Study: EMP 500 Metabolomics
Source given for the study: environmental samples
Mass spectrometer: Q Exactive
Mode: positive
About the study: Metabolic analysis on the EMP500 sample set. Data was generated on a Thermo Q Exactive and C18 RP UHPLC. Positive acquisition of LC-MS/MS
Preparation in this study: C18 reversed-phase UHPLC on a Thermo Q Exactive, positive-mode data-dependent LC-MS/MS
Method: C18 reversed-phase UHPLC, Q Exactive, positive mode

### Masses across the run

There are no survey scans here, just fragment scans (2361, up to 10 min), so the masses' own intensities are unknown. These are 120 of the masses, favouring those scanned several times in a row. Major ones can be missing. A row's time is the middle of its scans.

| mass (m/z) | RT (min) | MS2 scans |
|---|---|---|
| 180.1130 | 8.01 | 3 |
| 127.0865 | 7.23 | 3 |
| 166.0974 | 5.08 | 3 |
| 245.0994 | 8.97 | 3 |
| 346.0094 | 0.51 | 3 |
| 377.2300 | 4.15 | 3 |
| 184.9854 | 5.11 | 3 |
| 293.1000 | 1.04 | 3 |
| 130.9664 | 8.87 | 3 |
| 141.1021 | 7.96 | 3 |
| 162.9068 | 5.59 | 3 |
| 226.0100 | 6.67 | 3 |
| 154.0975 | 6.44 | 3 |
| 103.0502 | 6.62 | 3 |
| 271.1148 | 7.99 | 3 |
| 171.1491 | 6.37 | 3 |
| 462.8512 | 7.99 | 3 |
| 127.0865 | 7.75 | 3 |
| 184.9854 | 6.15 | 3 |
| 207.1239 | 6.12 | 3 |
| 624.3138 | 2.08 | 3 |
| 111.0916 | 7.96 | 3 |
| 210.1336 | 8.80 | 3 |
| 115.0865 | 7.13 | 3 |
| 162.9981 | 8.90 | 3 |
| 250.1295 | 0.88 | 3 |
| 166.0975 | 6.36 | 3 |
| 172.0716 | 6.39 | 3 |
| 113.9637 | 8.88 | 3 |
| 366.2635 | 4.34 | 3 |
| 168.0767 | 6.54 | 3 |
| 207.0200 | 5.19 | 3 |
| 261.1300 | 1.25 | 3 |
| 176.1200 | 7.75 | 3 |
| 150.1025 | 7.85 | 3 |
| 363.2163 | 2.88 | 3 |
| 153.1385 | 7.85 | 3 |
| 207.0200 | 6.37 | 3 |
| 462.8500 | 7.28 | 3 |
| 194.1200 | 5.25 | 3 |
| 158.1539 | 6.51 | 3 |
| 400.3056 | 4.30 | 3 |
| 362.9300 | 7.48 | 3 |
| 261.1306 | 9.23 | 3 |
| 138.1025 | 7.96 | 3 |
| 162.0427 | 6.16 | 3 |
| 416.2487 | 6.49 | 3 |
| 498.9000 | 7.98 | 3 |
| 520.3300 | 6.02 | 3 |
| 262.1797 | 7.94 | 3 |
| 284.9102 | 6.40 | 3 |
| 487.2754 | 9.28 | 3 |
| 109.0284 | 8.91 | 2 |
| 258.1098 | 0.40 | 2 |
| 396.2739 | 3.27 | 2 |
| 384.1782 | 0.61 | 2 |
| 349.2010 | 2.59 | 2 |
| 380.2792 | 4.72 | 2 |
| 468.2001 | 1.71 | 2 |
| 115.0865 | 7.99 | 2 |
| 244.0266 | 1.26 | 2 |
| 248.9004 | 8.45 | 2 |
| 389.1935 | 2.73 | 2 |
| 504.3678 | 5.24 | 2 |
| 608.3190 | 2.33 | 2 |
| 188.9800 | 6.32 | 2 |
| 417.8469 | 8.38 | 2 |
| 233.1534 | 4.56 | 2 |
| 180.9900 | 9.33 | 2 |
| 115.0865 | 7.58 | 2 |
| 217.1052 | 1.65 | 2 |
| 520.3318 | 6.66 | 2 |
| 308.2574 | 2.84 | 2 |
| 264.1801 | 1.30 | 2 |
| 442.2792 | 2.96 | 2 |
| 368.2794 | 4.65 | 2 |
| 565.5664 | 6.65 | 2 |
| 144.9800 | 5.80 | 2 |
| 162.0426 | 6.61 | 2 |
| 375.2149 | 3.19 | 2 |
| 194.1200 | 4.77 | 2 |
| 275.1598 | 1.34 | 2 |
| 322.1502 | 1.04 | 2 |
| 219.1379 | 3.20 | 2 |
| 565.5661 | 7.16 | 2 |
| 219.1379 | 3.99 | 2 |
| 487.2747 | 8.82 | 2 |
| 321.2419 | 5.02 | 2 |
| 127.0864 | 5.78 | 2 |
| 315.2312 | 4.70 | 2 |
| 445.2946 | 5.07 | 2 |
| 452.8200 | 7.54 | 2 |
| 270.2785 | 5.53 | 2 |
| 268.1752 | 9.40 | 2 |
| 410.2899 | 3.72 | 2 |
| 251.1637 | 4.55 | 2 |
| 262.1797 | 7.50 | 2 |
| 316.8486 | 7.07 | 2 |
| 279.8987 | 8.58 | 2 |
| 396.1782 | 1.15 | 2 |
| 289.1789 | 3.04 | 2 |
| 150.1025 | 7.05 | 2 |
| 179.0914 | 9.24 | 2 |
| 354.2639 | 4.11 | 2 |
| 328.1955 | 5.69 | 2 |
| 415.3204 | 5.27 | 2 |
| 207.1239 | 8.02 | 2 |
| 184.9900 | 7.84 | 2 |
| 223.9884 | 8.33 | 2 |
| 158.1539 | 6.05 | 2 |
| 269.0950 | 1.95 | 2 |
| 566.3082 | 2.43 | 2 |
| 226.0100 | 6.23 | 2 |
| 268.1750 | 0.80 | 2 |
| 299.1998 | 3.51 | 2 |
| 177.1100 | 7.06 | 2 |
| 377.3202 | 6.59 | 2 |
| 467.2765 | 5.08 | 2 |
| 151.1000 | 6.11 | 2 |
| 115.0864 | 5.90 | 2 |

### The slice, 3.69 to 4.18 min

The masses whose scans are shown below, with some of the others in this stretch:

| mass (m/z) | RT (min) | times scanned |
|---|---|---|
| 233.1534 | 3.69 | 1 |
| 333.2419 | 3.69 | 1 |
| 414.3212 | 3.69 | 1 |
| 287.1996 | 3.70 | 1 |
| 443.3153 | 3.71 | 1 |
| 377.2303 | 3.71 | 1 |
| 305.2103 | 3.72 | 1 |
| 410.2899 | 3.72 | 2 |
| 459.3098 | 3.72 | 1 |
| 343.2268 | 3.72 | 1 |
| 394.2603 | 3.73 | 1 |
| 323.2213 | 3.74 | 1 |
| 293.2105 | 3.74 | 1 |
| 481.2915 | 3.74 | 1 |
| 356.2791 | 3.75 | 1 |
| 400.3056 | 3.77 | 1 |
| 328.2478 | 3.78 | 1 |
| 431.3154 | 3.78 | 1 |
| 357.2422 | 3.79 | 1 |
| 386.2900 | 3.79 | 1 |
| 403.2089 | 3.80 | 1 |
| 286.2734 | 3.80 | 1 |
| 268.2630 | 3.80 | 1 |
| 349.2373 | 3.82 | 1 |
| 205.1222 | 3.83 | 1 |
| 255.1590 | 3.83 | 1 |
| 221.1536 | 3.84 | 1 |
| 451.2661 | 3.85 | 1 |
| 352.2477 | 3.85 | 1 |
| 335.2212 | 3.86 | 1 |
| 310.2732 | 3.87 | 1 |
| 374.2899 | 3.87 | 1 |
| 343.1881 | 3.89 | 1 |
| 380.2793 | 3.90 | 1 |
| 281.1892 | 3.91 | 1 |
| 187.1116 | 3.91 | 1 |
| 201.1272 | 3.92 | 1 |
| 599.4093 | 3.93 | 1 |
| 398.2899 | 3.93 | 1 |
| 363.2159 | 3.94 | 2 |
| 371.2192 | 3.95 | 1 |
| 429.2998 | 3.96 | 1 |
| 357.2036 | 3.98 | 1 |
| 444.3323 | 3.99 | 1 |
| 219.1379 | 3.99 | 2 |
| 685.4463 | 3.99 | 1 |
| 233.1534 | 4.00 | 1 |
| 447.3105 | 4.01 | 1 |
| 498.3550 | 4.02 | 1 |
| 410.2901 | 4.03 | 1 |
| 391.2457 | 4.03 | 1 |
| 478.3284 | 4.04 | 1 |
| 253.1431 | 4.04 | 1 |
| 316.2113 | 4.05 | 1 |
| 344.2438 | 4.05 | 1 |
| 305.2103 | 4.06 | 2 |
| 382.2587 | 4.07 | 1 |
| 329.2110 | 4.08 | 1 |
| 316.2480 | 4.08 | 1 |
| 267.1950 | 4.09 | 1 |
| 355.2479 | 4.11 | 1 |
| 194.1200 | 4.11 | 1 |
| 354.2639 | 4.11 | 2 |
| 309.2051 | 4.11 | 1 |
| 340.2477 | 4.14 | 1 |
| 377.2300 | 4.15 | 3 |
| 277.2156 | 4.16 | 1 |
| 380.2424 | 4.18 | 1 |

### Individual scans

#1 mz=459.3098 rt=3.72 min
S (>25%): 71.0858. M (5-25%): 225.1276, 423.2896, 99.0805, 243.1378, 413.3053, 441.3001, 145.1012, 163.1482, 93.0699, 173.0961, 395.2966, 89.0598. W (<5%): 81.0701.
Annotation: The ion is C28H43O5+.
Assigned peaks:
441.3001 C28H41O4+ (H2O lost)
423.2896 C28H39O3+ (2 H2O lost)
413.3053 C27H41O3+ (CH2O2 lost)
395.2966 C27H39O2+ (CH2O2 + H2O lost)
243.1378 C16H19O2+
225.1276 C16H17O+
173.0961 C12H13O+
163.1482 C12H19+
145.1012 C11H13+
99.0805 C6H11O+
93.0699 C7H9+
81.0701 C6H9+
71.0858 C5H11+

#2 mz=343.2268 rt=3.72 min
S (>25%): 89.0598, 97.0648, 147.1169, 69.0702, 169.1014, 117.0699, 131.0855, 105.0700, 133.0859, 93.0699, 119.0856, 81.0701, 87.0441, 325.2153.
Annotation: The ion is C22H31O3+.
Assigned peaks:
325.2153 C22H29O2+ (H2O lost)
169.1014 C13H13+ (C9H18O3 lost)
147.1169 C11H15+ (C11H16O3 lost)
131.0855 C10H11+
119.0856 C9H11+
117.0699 C9H9+
105.0700 C8H9+
97.0648 C6H9O+
93.0699 C7H9+
87.0441 C4H7O2+
81.0701 C6H9+
69.0702 C5H9+

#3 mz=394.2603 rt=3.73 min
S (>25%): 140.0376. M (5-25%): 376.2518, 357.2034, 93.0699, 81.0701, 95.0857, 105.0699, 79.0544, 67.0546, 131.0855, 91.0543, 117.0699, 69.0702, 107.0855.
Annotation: The ion is C22H36NO5+. Much of the strong signal is not assigned to this ion.

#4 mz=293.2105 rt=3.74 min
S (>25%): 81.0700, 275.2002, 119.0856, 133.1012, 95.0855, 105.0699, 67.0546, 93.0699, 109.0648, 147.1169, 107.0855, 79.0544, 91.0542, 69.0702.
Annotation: The ion is C18H29O3+. Likely class: Fatty Acyls.
Assigned peaks:
275.2002 C18H27O2+ (H2O lost)
147.1169 C11H15+ (C7H14O3 lost)
133.1012 C10H13+ (C8H16O3 lost)
119.0856 C9H11+ (C9H18O3 lost)
109.0648 C7H9O+ (C11H20O2 lost)
107.0855 C8H11+ (C10H18O3 lost)
105.0699 C8H9+ (C10H20O3 lost)
95.0855 C7H11+ (C11H18O3 lost)
93.0699 C7H9+
91.0542 C7H7+
81.0700 C6H9+
79.0544 C6H7+
69.0702 C5H9+
67.0546 C5H7+

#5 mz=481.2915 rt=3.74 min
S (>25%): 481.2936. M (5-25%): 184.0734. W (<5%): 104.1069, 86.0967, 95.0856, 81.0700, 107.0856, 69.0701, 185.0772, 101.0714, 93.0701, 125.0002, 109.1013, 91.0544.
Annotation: Fragments with one fitting formula: 104.1069 C5H14NO+, 95.0856 C7H11+, 86.0967 C5H12N+. Ranked ion formulas (unconfirmed): C25H41N2O7+, score 0.17. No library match.

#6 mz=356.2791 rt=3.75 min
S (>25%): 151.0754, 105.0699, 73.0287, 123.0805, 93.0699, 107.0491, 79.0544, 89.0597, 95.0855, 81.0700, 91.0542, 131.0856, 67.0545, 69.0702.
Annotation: Likely formula C20H34O4 ([M+NH4]+, ion C20H38NO4+).
Assigned peaks:
151.0754 C9H11O2+
131.0856 C10H11+
123.0805 C8H11O+
107.0491 C7H7O+
105.0699 C8H9+
95.0855 C7H11+
93.0699 C7H9+
91.0542 C7H7+
81.0700 C6H9+
79.0544 C6H7+
73.0287 C3H5O2+
69.0702 C5H9+
67.0545 C5H7+

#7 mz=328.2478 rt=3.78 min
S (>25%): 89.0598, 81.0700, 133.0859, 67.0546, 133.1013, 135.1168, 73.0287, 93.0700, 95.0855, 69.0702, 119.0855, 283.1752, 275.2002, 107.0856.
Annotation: Likely formula C18H30O4 ([M+NH4]+, ion C18H34NO4+).
Assigned peaks:
275.2002 C18H27O2+ (2 H2O + NH3 lost)
135.1168 C10H15+ (C8H19NO4 lost)
133.1013 C10H13+
119.0855 C9H11+
107.0856 C8H11+
95.0855 C7H11+
93.0700 C7H9+
81.0700 C6H9+
73.0287 C3H5O2+
69.0702 C5H9+
67.0546 C5H7+

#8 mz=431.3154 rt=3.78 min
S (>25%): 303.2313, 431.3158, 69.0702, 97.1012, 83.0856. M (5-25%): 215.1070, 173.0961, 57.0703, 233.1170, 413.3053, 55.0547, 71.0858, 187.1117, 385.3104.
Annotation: The ion is C27H43O4+.
Assigned peaks:
431.3158 C27H43O4+ (precursor)
413.3053 C27H41O3+ (H2O lost)
385.3104 C26H41O2+ (CH2O2 lost)
303.2313 C20H31O2+ (C7H12O2 lost)
233.1170 C14H17O3+ (C13H26O lost)
215.1070 C14H15O2+
187.1117 C13H15O+
173.0961 C12H13O+
97.1012 C7H13+
83.0856 C6H11+
71.0858 C5H11+
69.0702 C5H9+
57.0703 C4H9+
55.0547 C4H7+

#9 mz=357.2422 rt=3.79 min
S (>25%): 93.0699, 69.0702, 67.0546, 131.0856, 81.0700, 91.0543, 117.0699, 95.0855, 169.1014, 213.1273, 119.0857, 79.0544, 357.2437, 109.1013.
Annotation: The ion is C23H33O3+.
Assigned peaks:
357.2437 C23H33O3+ (precursor)
213.1273 C15H17O+ (C8H16O2 lost)
169.1014 C13H13+ (C10H20O3 lost)
131.0856 C10H11+
119.0857 C9H11+
117.0699 C9H9+
109.1013 C8H13+
95.0855 C7H11+
93.0699 C7H9+
91.0543 C7H7+
81.0700 C6H9+
79.0544 C6H7+
69.0702 C5H9+
67.0546 C5H7+

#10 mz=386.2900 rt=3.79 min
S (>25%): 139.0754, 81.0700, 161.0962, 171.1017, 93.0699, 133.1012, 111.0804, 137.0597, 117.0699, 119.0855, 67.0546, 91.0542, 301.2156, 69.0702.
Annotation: Likely formula C21H36O5 ([M+NH4]+, ion C21H40NO5+). Likely class: Fatty Acyls.
Assigned peaks:
301.2156 C20H29O2+
171.1017 C9H15O3+
161.0962 C11H13O+
139.0754 C8H11O2+
137.0597 C8H9O2+
133.1012 C10H13+
119.0855 C9H11+
117.0699 C9H9+
111.0804 C7H11O+
93.0699 C7H9+
91.0542 C7H7+
81.0700 C6H9+
69.0702 C5H9+
67.0546 C5H7+

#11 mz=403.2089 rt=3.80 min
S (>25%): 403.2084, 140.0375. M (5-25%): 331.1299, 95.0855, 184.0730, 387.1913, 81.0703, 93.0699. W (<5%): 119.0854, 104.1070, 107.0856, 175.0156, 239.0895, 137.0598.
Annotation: Best ion formula, uncertain: C21H32NaO6+. This ion alone may not settle the call.
Assigned peaks:
403.2084 C21H32NaO6+ (precursor)
239.0895 C10H16NaO5+ (C11H16O lost)
137.0598 C8H9O2+
119.0854 C9H11+
107.0856 C8H11+
95.0855 C7H11+
93.0699 C7H9+
81.0703 C6H9+

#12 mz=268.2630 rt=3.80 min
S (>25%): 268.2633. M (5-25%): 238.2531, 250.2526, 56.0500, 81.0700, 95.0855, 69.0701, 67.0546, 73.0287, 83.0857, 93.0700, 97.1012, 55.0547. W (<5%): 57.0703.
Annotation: The ion is C17H34NO+.
Assigned peaks:
268.2633 C17H34NO+ (precursor)
250.2526 C17H32N+ (H2O lost)
238.2531 C16H32N+ (CH2O lost)
97.1012 C7H13+ (C10H21NO lost)
95.0855 C7H11+ (C10H23NO lost)
93.0700 C7H9+
83.0857 C6H11+ (C11H23NO lost)
81.0700 C6H9+ (C11H25NO lost)
69.0701 C5H9+ (C12H25NO lost)
67.0546 C5H7+
57.0703 C4H9+
56.0500 C3H6N+
55.0547 C4H7+

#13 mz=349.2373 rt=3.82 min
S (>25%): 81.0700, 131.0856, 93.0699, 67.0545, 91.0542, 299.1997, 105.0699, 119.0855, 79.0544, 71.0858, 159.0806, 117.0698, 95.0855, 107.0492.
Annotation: The ion is C21H33O4+.
Assigned peaks:
299.1997 C20H27O2+
159.0806 C11H11O+ (C10H22O3 lost)
131.0856 C10H11+
119.0855 C9H11+
117.0698 C9H9+
107.0492 C7H7O+
105.0699 C8H9+
95.0855 C7H11+
93.0699 C7H9+
91.0542 C7H7+
81.0700 C6H9+
79.0544 C6H7+
71.0858 C5H11+
67.0545 C5H7+

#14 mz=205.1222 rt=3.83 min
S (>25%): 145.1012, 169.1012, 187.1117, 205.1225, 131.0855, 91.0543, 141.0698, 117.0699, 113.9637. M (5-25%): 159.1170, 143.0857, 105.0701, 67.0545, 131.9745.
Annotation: The ion is C13H17O2+.
Assigned peaks:
205.1225 C13H17O2+ (precursor)
187.1117 C13H15O+ (H2O lost)
169.1012 C13H13+ (2 H2O lost)
159.1170 C12H15+ (CH2O2 lost)
145.1012 C11H13+ (C2H4O2 lost)
143.0857 C11H11+ (C2H6O2 lost)
141.0698 C11H9+
131.0855 C10H11+ (C3H6O2 lost)
117.0699 C9H9+ (C4H8O2 lost)
105.0701 C8H9+ (C5H8O2 lost)
91.0543 C7H7+ (C6H10O2 lost)
67.0545 C5H7+ (C8H10O2 lost)

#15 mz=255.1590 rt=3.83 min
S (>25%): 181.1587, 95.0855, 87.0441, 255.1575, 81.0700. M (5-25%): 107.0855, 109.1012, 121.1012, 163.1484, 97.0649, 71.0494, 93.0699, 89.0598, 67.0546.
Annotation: The ion is C14H23O4+.
Assigned peaks:
255.1575 C14H23O4+ (precursor)
181.1587 C12H21O+ (C2H2O3 lost)
163.1484 C12H19+ (C2H4O4 lost)
121.1012 C9H13+ (C5H10O4 lost)
109.1012 C8H13+ (C6H10O4 lost)
107.0855 C8H11+ (C6H12O4 lost)
97.0649 C6H9O+ (C8H14O3 lost)
95.0855 C7H11+ (C7H12O4 lost)
93.0699 C7H9+ (C7H14O4 lost)
87.0441 C4H7O2+ (C10H16O2 lost)
81.0700 C6H9+ (C8H14O4 lost)
71.0494 C4H7O+ (C10H16O3 lost)
67.0546 C5H7+ (C9H16O4 lost)

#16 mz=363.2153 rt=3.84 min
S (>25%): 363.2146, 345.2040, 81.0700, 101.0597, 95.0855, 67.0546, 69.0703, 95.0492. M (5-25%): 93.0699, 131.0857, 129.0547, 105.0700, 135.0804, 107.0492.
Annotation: The ion is C21H31O5+.
Assigned peaks:
363.2146 C21H31O5+ (precursor)
345.2040 C21H29O4+ (H2O lost)
135.0804 C9H11O+
131.0857 C10H11+
129.0547 C6H9O3+
107.0492 C7H7O+
105.0700 C8H9+
101.0597 C5H9O2+
95.0855 C7H11+
95.0492 C6H7O+
93.0699 C7H9+
81.0700 C6H9+
69.0703 C5H9+
67.0546 C5H7+

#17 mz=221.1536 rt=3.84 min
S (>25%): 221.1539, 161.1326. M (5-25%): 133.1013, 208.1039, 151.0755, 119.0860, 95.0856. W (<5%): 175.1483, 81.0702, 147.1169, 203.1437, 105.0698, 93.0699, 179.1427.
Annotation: The ion is C14H21O2+.
Assigned peaks:
221.1539 C14H21O2+ (precursor)
203.1437 C14H19O+ (H2O lost)
179.1427 C12H19O+ (C2H2O lost)
175.1483 C13H19+ (CH2O2 lost)
161.1326 C12H17+ (C2H4O2 lost)
151.0755 C9H11O2+ (C5H10 lost)
147.1169 C11H15+ (C3H6O2 lost)
133.1013 C10H13+ (C4H8O2 lost)
119.0860 C9H11+ (C5H10O2 lost)
105.0698 C8H9+ (C6H12O2 lost)
95.0856 C7H11+ (C7H10O2 lost)
93.0699 C7H9+ (C7H12O2 lost)
81.0702 C6H9+ (C8H12O2 lost)

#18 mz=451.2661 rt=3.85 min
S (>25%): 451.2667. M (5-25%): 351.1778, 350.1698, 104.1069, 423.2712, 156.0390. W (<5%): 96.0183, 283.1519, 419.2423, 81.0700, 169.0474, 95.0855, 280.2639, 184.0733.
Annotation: Best ion formula, uncertain: C23H40NaO7+. This ion alone may not settle the call.
Assigned peaks:
451.2667 C23H40NaO7+ (precursor)
423.2712 C22H40NaO6+ (CO lost)
419.2423 C22H36NaO6+ (CH4O lost)
351.1778 C17H28NaO6+ (C6H12O lost)
350.1698 C17H27NaO6+•
283.1519 C13H24NaO5+ (C10H16O2 lost)
169.0474 C6H10NaO4+
95.0855 C7H11+
81.0700 C6H9+

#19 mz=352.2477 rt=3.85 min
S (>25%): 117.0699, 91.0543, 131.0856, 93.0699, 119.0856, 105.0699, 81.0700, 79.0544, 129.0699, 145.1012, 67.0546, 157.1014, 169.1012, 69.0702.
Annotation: Likely formula C20H30O4 ([M+NH4]+, ion C20H34NO4+).
Assigned peaks:
169.1012 C13H13+
157.1014 C12H13+
145.1012 C11H13+
131.0856 C10H11+
129.0699 C10H9+
119.0856 C9H11+
117.0699 C9H9+
105.0699 C8H9+
93.0699 C7H9+
91.0543 C7H7+
81.0700 C6H9+
79.0544 C6H7+
69.0702 C5H9+
67.0546 C5H7+

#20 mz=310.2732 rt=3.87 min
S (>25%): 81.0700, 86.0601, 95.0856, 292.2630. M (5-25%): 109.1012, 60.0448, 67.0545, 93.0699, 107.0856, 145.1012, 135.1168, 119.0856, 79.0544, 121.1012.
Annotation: The ion is C19H36NO2+.
Assigned peaks:
292.2630 C19H34NO+ (H2O lost)
145.1012 C11H13+
135.1168 C10H15+ (C9H21NO2 lost)
121.1012 C9H13+ (C10H23NO2 lost)
119.0856 C9H11+
109.1012 C8H13+
107.0856 C8H11+
95.0856 C7H11+
93.0699 C7H9+
86.0601 C4H8NO+
81.0700 C6H9+
79.0544 C6H7+
67.0545 C5H7+
60.0448 C2H6NO+

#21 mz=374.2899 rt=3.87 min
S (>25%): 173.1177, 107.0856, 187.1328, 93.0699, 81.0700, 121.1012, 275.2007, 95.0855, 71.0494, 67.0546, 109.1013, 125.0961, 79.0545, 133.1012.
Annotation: Likely formula C20H36O5 ([M+NH4]+, ion C20H40NO5+).
Assigned peaks:
275.2007 C18H27O2+
187.1328 C10H19O3+ (C10H21NO2 lost)
173.1177 C9H17O3+
133.1012 C10H13+
125.0961 C8H13O+
121.1012 C9H13+
109.1013 C8H13+
107.0856 C8H11+
95.0855 C7H11+
93.0699 C7H9+
81.0700 C6H9+
79.0545 C6H7+
71.0494 C4H7O+
67.0546 C5H7+

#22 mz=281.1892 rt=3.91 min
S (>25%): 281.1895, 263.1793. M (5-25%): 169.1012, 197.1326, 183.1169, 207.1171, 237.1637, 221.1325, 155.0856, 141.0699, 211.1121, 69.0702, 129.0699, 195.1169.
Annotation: The ion is C20H25O+.
Assigned peaks:
281.1895 C20H25O+ (precursor)
263.1793 C20H23+ (H2O lost)
237.1637 C18H21+ (C2H4O lost)
221.1325 C17H17+ (C3H8O lost)
211.1121 C15H15O+ (C5H10 lost)
207.1171 C16H15+ (C4H10O lost)
197.1326 C15H17+ (C5H8O lost)
195.1169 C15H15+ (C5H10O lost)
183.1169 C14H15+ (C6H10O lost)
169.1012 C13H13+ (C7H12O lost)
155.0856 C12H11+ (C8H14O lost)
141.0699 C11H9+ (C9H16O lost)
129.0699 C10H9+ (C10H16O lost)
69.0702 C5H9+

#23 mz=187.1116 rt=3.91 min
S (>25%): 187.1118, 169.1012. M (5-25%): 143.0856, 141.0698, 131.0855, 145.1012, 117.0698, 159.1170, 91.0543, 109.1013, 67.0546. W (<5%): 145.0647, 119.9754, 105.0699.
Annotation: The ion is C13H15O+.
Assigned peaks:
187.1118 C13H15O+ (precursor)
169.1012 C13H13+ (H2O lost)
159.1170 C12H15+ (CO lost)
145.1012 C11H13+ (C2H2O lost)
145.0647 C10H9O+ (C3H6 lost)
143.0856 C11H11+ (C2H4O lost)
141.0698 C11H9+ (C2H6O lost)
131.0855 C10H11+ (C3H4O lost)
117.0698 C9H9+ (C4H6O lost)
105.0699 C8H9+ (C5H6O lost)
91.0543 C7H7+ (C6H8O lost)
67.0546 C5H7+ (C8H8O lost)

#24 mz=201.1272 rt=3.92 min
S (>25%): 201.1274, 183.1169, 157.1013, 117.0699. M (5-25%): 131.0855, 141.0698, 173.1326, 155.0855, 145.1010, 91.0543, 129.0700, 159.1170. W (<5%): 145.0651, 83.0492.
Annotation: The ion is C14H17O+.
Assigned peaks:
201.1274 C14H17O+ (precursor)
183.1169 C14H15+ (H2O lost)
173.1326 C13H17+ (CO lost)
159.1170 C12H15+ (C2H2O lost)
157.1013 C12H13+ (C2H4O lost)
155.0855 C12H11+ (C2H6O lost)
145.1010 C11H13+ (C3H4O lost)
145.0651 C10H9O+ (C4H8 lost)
141.0698 C11H9+ (C3H8O lost)
131.0855 C10H11+ (C4H6O lost)
129.0700 C10H9+ (C4H8O lost)
117.0699 C9H9+ (C5H8O lost)
91.0543 C7H7+ (C7H10O lost)
83.0492 C5H7O+ (C9H10 lost)

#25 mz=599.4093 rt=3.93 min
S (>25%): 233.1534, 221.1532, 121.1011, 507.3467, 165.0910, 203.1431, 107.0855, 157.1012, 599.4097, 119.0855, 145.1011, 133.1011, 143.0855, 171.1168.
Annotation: The ion is C40H55O4+. Likely class: Prenol lipids.
Assigned peaks:
599.4097 C40H55O4+ (precursor)
507.3467 C33H47O4+ (C7H8 lost)
233.1534 C15H21O2+
221.1532 C14H21O2+
203.1431 C14H19O+
171.1168 C13H15+
165.0910 C10H13O2+
157.1012 C12H13+
145.1011 C11H13+
143.0855 C11H11+
133.1011 C10H13+
121.1011 C9H13+
119.0855 C9H11+
107.0855 C8H11+

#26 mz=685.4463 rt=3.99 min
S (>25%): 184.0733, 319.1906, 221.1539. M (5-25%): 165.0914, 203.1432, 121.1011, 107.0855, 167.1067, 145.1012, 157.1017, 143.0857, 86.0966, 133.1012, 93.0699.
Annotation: Fragments with one fitting formula: 157.1017 C12H13+, 145.1012 C11H13+, 143.0857 C11H11+, 133.1012 C10H13+, 121.1011 C9H13+, 107.0855 C8H11+, 93.0699 C7H9+, 86.0966 C5H12N+. No confident formula. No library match.

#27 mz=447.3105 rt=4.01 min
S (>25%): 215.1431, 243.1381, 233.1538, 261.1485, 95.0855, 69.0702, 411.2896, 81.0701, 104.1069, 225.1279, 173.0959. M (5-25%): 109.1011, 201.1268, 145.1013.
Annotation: Best ion formula, uncertain: C27H43O5+.
Assigned peaks:
411.2896 C27H39O3+ (2 H2O lost)
261.1485 C16H21O3+ (C11H22O2 lost)
243.1381 C16H19O2+
233.1538 C15H21O2+
225.1279 C16H17O+
215.1431 C15H19O+
201.1268 C14H17O+
173.0959 C12H13O+
145.1013 C11H13+
109.1011 C8H13+
95.0855 C7H11+
81.0701 C6H9+
69.0702 C5H9+

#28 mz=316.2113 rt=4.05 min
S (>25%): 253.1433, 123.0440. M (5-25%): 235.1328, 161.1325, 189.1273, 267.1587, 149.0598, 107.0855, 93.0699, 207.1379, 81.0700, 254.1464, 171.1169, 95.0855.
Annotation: Likely formula C16H26O5 ([M+NH4]+, ion C16H30NO5+).
Assigned peaks:
267.1587 C15H23O4+
253.1433 C14H21O4+
235.1328 C14H19O3+
207.1379 C13H19O2+
189.1273 C13H17O+
171.1169 C13H15+
161.1325 C12H17+
149.0598 C9H9O2+
123.0440 C7H7O2+
107.0855 C8H11+
95.0855 C7H11+
93.0699 C7H9+
81.0700 C6H9+

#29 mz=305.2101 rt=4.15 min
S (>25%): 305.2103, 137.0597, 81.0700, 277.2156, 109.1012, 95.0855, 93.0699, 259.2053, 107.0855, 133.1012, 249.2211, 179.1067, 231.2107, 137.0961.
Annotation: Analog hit: FA 18:4;O | [M+H-H2O]+ | delta +30.0106 | +CH2O. Ion formula C19H29O3+. The formula is firmer than the structure.
Assigned peaks:
305.2103 C19H29O3+ (precursor)
259.2053 C18H27O+ (CH2O2 lost)
179.1067 C11H15O2+ (C8H14O lost)
137.0961 C9H13O+ (C10H16O2 lost)
137.0597 C8H9O2+ (C11H20O lost)
133.1012 C10H13+ (C9H16O3 lost)
109.1012 C8H13+ (C11H16O3 lost)
107.0855 C8H11+ (C11H18O3 lost)
95.0855 C7H11+
93.0699 C7H9+
81.0700 C6H9+

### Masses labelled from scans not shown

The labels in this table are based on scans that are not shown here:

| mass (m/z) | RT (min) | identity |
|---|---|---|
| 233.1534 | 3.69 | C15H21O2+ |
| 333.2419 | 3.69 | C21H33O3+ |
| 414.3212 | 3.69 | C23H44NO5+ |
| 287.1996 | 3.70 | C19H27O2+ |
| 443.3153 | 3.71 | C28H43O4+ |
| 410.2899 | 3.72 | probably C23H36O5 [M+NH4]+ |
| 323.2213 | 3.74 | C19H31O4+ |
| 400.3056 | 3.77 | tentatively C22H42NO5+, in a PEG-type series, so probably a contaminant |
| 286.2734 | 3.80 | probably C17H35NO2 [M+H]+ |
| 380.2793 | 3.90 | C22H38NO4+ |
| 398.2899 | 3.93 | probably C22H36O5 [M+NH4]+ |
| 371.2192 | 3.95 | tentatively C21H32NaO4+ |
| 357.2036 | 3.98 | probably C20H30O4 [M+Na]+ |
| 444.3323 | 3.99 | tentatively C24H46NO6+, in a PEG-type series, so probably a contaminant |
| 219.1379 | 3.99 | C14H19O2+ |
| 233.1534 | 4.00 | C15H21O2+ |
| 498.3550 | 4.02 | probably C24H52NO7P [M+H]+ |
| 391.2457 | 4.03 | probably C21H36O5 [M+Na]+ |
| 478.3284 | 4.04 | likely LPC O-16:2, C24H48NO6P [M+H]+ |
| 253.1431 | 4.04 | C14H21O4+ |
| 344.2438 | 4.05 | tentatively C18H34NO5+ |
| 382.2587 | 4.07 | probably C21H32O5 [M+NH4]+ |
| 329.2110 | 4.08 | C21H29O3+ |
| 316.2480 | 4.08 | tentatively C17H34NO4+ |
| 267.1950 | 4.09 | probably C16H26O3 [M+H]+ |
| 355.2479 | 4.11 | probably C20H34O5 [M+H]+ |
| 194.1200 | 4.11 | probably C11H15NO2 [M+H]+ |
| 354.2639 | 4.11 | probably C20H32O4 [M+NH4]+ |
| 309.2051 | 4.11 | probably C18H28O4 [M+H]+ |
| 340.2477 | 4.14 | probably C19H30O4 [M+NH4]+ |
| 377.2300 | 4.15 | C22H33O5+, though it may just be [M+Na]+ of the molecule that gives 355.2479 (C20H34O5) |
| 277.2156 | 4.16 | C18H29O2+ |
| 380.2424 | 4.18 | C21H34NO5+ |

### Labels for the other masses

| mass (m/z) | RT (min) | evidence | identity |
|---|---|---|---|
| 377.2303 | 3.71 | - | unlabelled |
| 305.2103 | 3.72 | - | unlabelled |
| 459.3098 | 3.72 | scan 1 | C28H43O5+ |
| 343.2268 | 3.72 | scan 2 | C22H31O3+ |
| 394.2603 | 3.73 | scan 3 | probably C22H36NO5+ (the spectrum may be mixed) |
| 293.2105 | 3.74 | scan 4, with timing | probably [M+H-H2O]+ of the molecule that gives 328.2478 (C18H30O4) |
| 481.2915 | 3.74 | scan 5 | unlabelled |
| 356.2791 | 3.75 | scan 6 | probably C20H34O4 [M+NH4]+, in a PEG-type series, so probably a contaminant |
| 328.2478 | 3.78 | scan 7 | probably C18H30O4 [M+NH4]+ |
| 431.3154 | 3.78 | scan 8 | C27H43O4+ |
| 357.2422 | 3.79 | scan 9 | C23H33O3+ |
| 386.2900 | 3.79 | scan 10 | probably C21H36O5 [M+NH4]+ |
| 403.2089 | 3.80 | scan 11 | tentatively C21H32NaO6+ |
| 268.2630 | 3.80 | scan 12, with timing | probably [M+H-H2O]+ of the molecule that gives 286.2734 (C17H35NO2) |
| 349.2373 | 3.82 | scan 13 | C21H33O4+ |
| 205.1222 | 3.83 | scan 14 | C13H17O2+ |
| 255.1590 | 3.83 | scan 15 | C14H23O4+ |
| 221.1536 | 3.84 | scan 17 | C14H21O2+ |
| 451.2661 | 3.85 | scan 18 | tentatively C23H40NaO7+ |
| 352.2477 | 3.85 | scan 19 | probably C20H30O4 [M+NH4]+ |
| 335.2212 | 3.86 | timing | probably [M+H]+ of the molecule that gives 352.2477 (C20H30O4) |
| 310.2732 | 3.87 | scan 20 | C19H36NO2+ |
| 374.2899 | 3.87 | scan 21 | probably C20H36O5 [M+NH4]+ |
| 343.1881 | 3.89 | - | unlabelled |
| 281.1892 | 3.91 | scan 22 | C20H25O+ |
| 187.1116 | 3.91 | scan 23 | C13H15O+ |
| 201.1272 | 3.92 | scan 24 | C14H17O+ |
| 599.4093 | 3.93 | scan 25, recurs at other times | C40H55O4+ (perhaps background, or a peak's tail) |
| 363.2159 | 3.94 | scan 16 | C21H31O5+ |
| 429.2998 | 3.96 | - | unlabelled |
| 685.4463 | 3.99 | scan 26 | unlabelled |
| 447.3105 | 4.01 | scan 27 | tentatively C27H43O5+ |
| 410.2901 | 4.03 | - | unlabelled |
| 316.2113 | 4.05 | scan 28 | probably C16H26O5 [M+NH4]+ |
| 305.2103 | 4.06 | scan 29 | C19H29O3+ |

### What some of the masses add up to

- At 3.78 min, 2 masses probably come from one molecule, C18H30O4: 328.2478 [M+NH4]+ and 293.2105 [M+H-H2O]+.
- At 3.80 min, 2 masses probably come from one molecule, C17H35NO2: 286.2734 [M+H]+ and 268.2630 [M+H-H2O]+.
- At 3.85 min, 2 masses probably come from one molecule, C20H30O4: 352.2477 [M+NH4]+ and 335.2212 [M+H]+.